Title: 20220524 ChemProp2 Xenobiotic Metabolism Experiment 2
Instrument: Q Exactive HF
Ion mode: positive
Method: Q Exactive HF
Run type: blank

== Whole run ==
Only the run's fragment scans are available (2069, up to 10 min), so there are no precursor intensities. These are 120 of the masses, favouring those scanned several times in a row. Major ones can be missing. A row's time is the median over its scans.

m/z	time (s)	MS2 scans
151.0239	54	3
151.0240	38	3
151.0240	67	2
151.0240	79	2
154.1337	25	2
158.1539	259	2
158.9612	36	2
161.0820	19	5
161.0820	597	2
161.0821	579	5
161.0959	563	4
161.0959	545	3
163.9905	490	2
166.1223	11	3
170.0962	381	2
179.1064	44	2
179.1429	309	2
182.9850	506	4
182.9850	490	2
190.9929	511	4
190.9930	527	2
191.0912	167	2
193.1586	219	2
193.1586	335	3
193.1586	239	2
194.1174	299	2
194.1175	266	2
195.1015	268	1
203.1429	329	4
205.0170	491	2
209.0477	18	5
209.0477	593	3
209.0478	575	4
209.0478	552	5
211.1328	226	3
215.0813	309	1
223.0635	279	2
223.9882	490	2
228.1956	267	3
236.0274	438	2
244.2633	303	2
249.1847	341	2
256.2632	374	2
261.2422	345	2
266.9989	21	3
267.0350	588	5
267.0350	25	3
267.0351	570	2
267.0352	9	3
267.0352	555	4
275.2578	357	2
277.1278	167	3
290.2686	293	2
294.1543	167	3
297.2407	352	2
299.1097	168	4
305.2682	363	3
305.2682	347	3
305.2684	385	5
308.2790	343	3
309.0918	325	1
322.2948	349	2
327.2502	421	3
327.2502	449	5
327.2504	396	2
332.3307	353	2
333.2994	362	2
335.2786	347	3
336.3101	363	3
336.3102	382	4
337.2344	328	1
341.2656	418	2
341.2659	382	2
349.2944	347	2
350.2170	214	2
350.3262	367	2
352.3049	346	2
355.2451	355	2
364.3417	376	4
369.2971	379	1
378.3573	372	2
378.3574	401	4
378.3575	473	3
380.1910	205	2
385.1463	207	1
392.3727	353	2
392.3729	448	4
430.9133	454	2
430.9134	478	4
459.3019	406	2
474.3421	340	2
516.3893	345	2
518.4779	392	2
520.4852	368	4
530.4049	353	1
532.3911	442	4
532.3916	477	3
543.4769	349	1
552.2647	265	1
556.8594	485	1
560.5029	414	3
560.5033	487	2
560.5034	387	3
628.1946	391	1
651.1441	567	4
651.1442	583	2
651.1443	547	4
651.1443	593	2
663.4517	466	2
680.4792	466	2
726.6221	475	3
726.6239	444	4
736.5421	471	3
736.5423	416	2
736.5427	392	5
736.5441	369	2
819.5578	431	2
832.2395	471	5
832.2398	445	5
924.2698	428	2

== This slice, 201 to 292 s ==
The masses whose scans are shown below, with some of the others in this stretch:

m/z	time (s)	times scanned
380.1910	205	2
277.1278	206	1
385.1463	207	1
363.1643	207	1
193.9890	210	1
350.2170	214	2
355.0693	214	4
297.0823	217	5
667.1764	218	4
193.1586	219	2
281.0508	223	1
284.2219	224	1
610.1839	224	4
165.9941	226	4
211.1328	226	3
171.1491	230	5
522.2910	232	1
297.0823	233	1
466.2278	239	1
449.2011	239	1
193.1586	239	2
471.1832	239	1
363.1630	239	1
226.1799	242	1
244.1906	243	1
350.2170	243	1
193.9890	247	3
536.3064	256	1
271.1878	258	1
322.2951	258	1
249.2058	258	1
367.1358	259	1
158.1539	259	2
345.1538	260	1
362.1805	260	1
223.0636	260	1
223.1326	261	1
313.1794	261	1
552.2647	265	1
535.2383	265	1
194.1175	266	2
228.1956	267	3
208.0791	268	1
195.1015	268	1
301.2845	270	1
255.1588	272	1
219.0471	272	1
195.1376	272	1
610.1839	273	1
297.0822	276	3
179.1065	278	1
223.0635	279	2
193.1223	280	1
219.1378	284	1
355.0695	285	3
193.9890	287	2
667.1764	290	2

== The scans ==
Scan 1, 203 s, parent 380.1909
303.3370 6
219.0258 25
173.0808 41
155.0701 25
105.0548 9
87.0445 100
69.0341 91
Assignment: [M+NH4]+ of C16H26O9, probably CC(O)CC(=O)OC(C)CC(=O)OC(C)CC(=O)OC(C)CC(=O)O. Estimated probability 0.76.
Possible structures for C16H26O9 [M+NH4]+ (probability): CC(O)CC(=O)OC(C)CC(=O)OC(C)CC(=O)OC(C)CC(=O)O: 0.76; not listed: 0.24
Peak assignments: 69.0341: C4H5O+; 87.0445: C4H7O2+; 105.0548: C4H9O3+; 155.0701: C8H11O3+; 173.0808: C8H13O4+

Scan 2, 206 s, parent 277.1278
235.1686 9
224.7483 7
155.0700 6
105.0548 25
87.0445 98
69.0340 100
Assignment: Tentatively 3R-[3R-(3R-Hydroxybutyryloxy)-butyryloxy)buteric acid, CC(O)CC(=O)OC(C)CC(=O)OC(C)CC(=O)O or a related isomer (C12H20O7, [M+H]+). Estimated probability 0.52.
Possible structures for C12H20O7 [M+H]+ (probability): 3R-[3R-(3R-Hydroxybutyryloxy)-butyryloxy)buteric acid, CC(O)CC(=O)OC(C)CC(=O)OC(C)CC(=O)O: 0.44; not listed: 0.56
Peak assignments: 69.0340: C4H5O+; 87.0445: C4H7O2+; 105.0548: C4H9O3+; 155.0700: C8H11O3+

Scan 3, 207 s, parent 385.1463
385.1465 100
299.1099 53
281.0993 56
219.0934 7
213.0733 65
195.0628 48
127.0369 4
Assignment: Comes out with scan 1, and the two masses fit one molecule, C16H26O9, as [M+NH4]+ there and [M+Na]+ here. [M+Na]+ of C16H26O9, probably CC(O)CC(=O)OC(C)CC(=O)OC(C)CC(=O)OC(C)CC(=O)O. Estimated probability 0.78.
Possible structures for C16H26O9 [M+Na]+ (probability): CC(O)CC(=O)OC(C)CC(=O)OC(C)CC(=O)OC(C)CC(=O)O: 0.78; not listed: 0.22
Peak assignments: 127.0369: C4H8NaO3+; 195.0628: C8H12NaO4+; 213.0733: C8H14NaO5+; 281.0993: C12H18NaO6+; 299.1099: C12H20NaO7+ (C4H6O2 lost); 385.1465: C16H26NaO9+ (precursor)

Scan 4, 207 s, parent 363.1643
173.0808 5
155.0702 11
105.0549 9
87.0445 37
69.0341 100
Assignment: Elutes with scan 1, and the two masses fit one molecule, C16H26O9, as [M+NH4]+ there and [M+H]+ here. Tentatively CC(O)CC(=O)OC(C)CC(=O)OC(C)CC(=O)OC(C)CC(=O)O (C16H26O9, [M+H]+). Estimated probability 0.57. Likely class: Carboxylic acids and derivatives.
Possible structures for C16H26O9 [M+H]+ (probability): CC(O)CC(=O)OC(C)CC(=O)OC(C)CC(=O)OC(C)CC(=O)O: 0.57; not listed: 0.43
Peak assignments: 69.0341: C4H5O+; 87.0445: C4H7O2+; 105.0549: C4H9O3+; 155.0702: C8H11O3+; 173.0808: C8H13O4+

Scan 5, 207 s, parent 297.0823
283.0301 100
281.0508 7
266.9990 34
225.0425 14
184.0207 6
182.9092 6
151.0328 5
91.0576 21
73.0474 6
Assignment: Likely iron adduct ion: FeC10H25O4S+. Estimated probability 0.68.

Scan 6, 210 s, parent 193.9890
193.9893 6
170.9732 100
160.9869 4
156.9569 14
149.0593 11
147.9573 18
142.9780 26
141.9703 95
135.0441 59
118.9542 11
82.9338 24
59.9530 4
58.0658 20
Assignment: Likely inorganic or metal-containing ion. Estimated probability 0.80.

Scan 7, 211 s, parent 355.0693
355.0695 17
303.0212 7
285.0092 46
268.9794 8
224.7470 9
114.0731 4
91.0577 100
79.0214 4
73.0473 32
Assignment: Likely siloxane background ion. Estimated probability 0.95.

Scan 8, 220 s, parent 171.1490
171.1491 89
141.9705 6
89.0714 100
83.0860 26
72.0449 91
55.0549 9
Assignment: C9H19N2O+; most likely C9H18N2O as [M+H]+. No structure assigned. Estimated probability 0.90.
Possible structures for C9H18N2O [M+H]+ (probability): 3-Cyclohexyl-1,1-dimethylurea, CN(C)C(=O)NC1CCCCC1: 0.28; not listed: 0.72
Peak assignments: 55.0549: C4H7+; 72.0449: C3H6NO+ (C6H13N lost); 83.0860: C6H11+ (C3H8N2O lost); 89.0714: C3H9N2O+ (C6H10 lost); 171.1491: C9H19N2O+ (precursor)

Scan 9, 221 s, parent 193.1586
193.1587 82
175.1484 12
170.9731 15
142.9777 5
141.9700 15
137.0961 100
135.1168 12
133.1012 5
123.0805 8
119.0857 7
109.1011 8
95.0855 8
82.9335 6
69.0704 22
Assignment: C13H21O+; most likely C13H20O as [M+H]+. No structure assigned. Estimated probability 0.78.
Possible structures for C13H20O [M+H]+ (probability): Ionone, CC(=O)C=CC1C(C)=CCCC1(C)C: 0.42; 3,5,5-trimethyl-6-(2-methylprop-1-enyl)cyclohex-3-en-1-one, CC(C)=CC1C(=O)CC(C)=CC1(C)C: 0.04; not listed: 0.54
Peak assignments: 69.0704: C5H9+; 95.0855: C7H11+ (C6H10O lost); 109.1011: C8H13+ (C5H8O lost); 119.0857: C9H11+ (C4H10O lost); 123.0805: C8H11O+ (C5H10 lost); 133.1012: C10H13+ (C3H8O lost); 135.1168: C10H15+ (C3H6O lost); 137.0961: C9H13O+ (C4H8 lost); 175.1484: C13H19+ (H2O lost); 193.1587: C13H21O+ (precursor)

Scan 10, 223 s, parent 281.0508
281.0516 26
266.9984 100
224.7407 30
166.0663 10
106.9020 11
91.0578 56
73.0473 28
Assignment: Likely siloxane background ion. Estimated probability 0.95.

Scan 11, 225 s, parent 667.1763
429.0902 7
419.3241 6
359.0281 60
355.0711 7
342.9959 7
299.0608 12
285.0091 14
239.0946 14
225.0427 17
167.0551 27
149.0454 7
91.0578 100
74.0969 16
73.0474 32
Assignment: Likely siloxane background ion. Estimated probability 0.95.

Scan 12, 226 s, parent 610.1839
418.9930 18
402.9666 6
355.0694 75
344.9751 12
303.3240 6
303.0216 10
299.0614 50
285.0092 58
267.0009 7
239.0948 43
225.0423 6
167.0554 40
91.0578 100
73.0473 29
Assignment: Likely siloxane background ion. Estimated probability 0.95.

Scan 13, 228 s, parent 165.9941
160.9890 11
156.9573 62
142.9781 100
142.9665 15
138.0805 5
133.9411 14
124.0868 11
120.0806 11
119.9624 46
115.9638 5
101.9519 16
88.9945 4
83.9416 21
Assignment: Likely inorganic or metal-containing ion. Estimated probability 0.80.

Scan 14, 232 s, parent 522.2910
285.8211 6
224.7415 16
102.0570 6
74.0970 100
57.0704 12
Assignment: Low-mass fragments fit 74.0970 C4H12N+, 57.0704 C4H9+. Tentative formulas, best first: C24H44NO11+ 0.38.

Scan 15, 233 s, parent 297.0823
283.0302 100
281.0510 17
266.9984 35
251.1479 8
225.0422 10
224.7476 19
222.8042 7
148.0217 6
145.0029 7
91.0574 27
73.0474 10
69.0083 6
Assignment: Likely iron adduct ion: FeC10H25O4S+. Estimated probability 0.68.

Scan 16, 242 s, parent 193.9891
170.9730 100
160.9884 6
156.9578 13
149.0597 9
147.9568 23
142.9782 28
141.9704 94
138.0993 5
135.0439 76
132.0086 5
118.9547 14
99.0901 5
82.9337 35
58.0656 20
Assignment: Likely inorganic or metal-containing ion. Estimated probability 0.80.

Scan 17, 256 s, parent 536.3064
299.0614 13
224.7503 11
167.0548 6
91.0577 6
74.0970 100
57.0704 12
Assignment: Tentative formulas, best first: C25H46NO11+ 0.68. Assuming C25H46NO11+: fragment formulas: 299.0614 C9H15O11+, 167.0548 C5H11O6+, 57.0704 C4H9+.

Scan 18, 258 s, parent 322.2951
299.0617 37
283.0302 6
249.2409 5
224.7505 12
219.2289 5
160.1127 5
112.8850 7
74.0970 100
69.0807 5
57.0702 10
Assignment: Low-mass fragments fit 74.0970 C4H12N+, 57.0702 C4H9+.

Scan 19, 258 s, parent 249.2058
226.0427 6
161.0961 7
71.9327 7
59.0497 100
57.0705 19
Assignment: C13H29O4+; most likely C13H28O4 as [M+H]+. No structure assigned. Estimated probability 0.90.
Possible structures for C13H28O4 [M+H]+ (probability): Tri(propylene glycol) butyl ether, CCCCOCC(C)OCC(C)OCC(C)O: 0.28; Tripropylene glycol butyl ether, CCCCOC(CC)OC(C)COC(O)CC: 0.09; 1-[1-(2-butoxypropoxy)propan-2-yloxy]propan-2-ol, CCCCOC(C)COCC(C)OCC(C)O: 0.05; not listed: 0.58
Peak assignments: 57.0705: C4H9+; 59.0497: C3H7O+

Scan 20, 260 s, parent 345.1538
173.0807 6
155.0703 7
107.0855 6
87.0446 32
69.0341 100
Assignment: Tentative composition C16H25O8+. Estimated probability 0.81.
Peak assignments: 69.0341: C4H5O+; 87.0446: C4H7O2+; 107.0855: C8H11+; 155.0703: C8H11O3+; 173.0807: C8H13O4+

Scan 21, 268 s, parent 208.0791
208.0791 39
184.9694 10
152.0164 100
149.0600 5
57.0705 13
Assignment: [M+H]+ of C11H13NOS, probably 2-Butyl-1-2-benzisothiazolin-3-one, CCCCn1sc2ccccc2c1=O. Estimated probability 0.82.
Possible structures for C11H13NOS [M+H]+ (probability): 2-Butyl-1-2-benzisothiazolin-3-one, CCCCn1sc2ccccc2c1=O: 0.82; 2-(2-methylpropyl)-1,2-benzothiazol-3-one, CC(C)Cn1sc2ccccc2c1=O: 0.04; not listed: 0.14
Peak assignments: 57.0705: C4H9+; 152.0164: C7H6NOS+ (C4H8 lost); 208.0791: C11H14NOS+ (precursor)

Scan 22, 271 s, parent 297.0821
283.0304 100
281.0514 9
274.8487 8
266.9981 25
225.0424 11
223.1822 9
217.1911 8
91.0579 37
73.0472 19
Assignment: Likely iron adduct ion: FeC10H25O4S+. Estimated probability 0.68.

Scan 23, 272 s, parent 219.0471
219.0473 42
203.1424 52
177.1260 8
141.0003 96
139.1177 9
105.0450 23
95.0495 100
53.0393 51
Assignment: [M+H]+ of C12H10O2S, probably Diphenylsulfone, O=S(=O)(c1ccccc1)c1ccccc1. Estimated probability 0.88.
Possible structures for C12H10O2S [M+H]+ (probability): Diphenylsulfone, O=S(=O)(c1ccccc1)c1ccccc1: 0.88; not listed: 0.12
Peak assignments: 53.0393: C4H5+; 95.0495: C6H7O+; 141.0003: C6H5O2S+ (C6H6 lost); 219.0473: C12H11O2S+ (precursor)

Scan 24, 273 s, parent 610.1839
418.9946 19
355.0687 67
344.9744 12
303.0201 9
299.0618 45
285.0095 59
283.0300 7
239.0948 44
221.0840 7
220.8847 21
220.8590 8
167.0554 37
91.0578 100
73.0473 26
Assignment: Likely siloxane background ion. Estimated probability 0.95.

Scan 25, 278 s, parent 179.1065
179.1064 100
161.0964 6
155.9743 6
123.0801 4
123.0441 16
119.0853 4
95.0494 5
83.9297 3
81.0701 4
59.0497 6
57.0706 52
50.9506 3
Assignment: Ion formula C11H15O2+; adduct and structure open. Estimated probability 1.00.
Peak assignments: 57.0706: C4H9+; 59.0497: C3H7O+; 81.0701: C6H9+ (C5H6O2 lost); 95.0494: C6H7O+ (C5H8O lost); 119.0853: C9H11+ (C2H4O2 lost); 123.0441: C7H7O2+ (C4H8 lost); 123.0801: C8H11O+ (C3H4O lost); 161.0964: C11H13O+ (H2O lost); 179.1064: C11H15O2+ (precursor)

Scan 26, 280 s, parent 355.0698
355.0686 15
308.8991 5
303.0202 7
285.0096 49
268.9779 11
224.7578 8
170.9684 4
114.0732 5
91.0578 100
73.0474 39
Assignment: Likely siloxane background ion. Estimated probability 0.95.

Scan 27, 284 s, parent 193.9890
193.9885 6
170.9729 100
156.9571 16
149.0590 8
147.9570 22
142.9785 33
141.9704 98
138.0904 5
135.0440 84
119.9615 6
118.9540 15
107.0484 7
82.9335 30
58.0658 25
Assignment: Likely inorganic or metal-containing ion. Estimated probability 0.80.

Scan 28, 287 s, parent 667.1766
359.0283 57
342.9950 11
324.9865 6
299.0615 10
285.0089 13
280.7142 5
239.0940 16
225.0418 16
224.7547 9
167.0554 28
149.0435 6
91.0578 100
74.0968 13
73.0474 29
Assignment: Likely siloxane background ion. Estimated probability 0.95.

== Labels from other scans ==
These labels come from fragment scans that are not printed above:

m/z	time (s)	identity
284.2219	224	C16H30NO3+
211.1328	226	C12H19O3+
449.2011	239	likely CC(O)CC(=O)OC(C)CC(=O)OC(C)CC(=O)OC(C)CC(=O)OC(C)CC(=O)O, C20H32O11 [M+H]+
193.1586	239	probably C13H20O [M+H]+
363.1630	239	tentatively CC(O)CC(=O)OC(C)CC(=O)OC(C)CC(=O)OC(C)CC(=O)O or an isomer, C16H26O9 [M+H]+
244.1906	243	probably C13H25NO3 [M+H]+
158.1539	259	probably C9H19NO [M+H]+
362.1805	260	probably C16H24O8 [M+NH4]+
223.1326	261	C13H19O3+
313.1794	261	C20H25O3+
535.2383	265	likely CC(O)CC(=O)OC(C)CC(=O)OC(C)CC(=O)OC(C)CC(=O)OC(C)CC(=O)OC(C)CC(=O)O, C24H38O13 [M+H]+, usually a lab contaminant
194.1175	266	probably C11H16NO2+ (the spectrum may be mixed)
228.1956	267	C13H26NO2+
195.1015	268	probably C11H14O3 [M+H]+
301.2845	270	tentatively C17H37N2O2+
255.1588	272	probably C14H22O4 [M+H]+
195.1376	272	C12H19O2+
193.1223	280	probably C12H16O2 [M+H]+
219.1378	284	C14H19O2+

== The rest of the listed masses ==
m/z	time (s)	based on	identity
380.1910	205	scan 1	likely CC(O)CC(=O)OC(C)CC(=O)OC(C)CC(=O)OC(C)CC(=O)O, C16H26O9 [M+NH4]+
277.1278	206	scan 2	tentatively 3R-[3R-(3R-Hydroxybutyryloxy)-butyryloxy)buteric acid or an isomer, C12H20O7 [M+H]+
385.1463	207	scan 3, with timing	probably [M+Na]+ of the molecule that gives 380.1910 (C16H26O9)
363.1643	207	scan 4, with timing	probably [M+H]+ of the molecule that gives 380.1910 (C16H26O9)
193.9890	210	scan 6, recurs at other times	probably an inorganic or metal-containing ion (perhaps background, or a peak's tail)
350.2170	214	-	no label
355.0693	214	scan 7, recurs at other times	probably a siloxane background ion (perhaps background, or a peak's tail)
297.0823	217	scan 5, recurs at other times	probably an iron adduct ion (perhaps background, or a peak's tail)
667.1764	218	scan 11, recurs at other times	probably a siloxane background ion (perhaps background, or a peak's tail)
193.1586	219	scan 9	probably C13H20O [M+H]+
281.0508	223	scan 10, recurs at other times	probably a siloxane background ion (perhaps background, or a peak's tail)
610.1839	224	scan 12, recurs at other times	probably a siloxane background ion (perhaps background, or a peak's tail)
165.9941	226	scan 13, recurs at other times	probably an inorganic or metal-containing ion (perhaps background, or a peak's tail)
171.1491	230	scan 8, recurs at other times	probably C9H18N2O [M+H]+ (perhaps background, or a peak's tail)
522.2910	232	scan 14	no label
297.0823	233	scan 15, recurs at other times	probably an iron adduct ion (perhaps background, or a peak's tail)
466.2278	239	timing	probably [M+NH4]+ of the molecule that gives 449.2011 (C20H32O11)
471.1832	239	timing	probably [M+Na]+ of the molecule that gives 449.2011 (C20H32O11)
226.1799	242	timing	probably [M+H-H2O]+ of the molecule that gives 244.1906 (C13H25NO3)
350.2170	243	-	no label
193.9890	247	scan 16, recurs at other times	probably an inorganic or metal-containing ion (perhaps background, or a peak's tail)
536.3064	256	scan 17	no label
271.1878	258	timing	probably [M+Na]+ of the molecule that gives 249.2058 (C13H28O4)
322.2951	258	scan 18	no label
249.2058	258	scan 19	probably C13H28O4 [M+H]+
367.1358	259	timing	probably [M+Na]+ of the molecule that gives 362.1805 (C16H24O8)
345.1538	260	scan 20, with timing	probably [M+H]+ of the molecule that gives 362.1805 (C16H24O8)
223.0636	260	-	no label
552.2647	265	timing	probably [M+NH4]+ of the molecule that gives 535.2383 (C24H38O13), usually a lab contaminant
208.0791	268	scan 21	likely 2-Butyl-1-2-benzisothiazolin-3-one, C11H13NOS [M+H]+
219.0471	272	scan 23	likely Diphenylsulfone, C12H10O2S [M+H]+, usually a lab contaminant
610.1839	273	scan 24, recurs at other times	probably a siloxane background ion (perhaps background, or a peak's tail)
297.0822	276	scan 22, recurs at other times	probably an iron adduct ion (perhaps background, or a peak's tail)
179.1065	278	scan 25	C11H15O2+
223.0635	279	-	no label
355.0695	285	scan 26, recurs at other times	probably a siloxane background ion (perhaps background, or a peak's tail)
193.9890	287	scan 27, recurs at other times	probably an inorganic or metal-containing ion (perhaps background, or a peak's tail)
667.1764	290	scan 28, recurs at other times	probably a siloxane background ion (perhaps background, or a peak's tail)

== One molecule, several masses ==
- At 205 s, 3 masses probably come from one molecule, likely CC(O)CC(=O)OC(C)CC(=O)OC(C)CC(=O)OC(C)CC(=O)O (C16H26O9): 380.1910 [M+NH4]+, 363.1643 [M+H]+ and 385.1463 [M+Na]+.
- At 239 s, 3 masses probably come from one molecule, likely CC(O)CC(=O)OC(C)CC(=O)OC(C)CC(=O)OC(C)CC(=O)OC(C)CC(=O)O (C20H32O11): 449.2011 [M+H]+, 471.1832 [M+Na]+ and 466.2278 [M+NH4]+.
- At 243 s, 2 masses probably come from one molecule, C13H25NO3: 244.1906 [M+H]+ and 226.1799 [M+H-H2O]+.
- At 258 s, 2 masses probably come from one molecule, C13H28O4: 249.2058 [M+H]+ and 271.1878 [M+Na]+.
- At 260 s, 3 masses probably come from one molecule, C16H24O8: 362.1805 [M+NH4]+, 345.1538 [M+H]+ and 367.1358 [M+Na]+.
- At 265 s, 2 masses probably come from one molecule, likely CC(O)CC(=O)OC(C)CC(=O)OC(C)CC(=O)OC(C)CC(=O)OC(C)CC(=O)OC(C)CC(=O)O (C24H38O13), usually a lab contaminant: 535.2383 [M+H]+ and 552.2647 [M+NH4]+.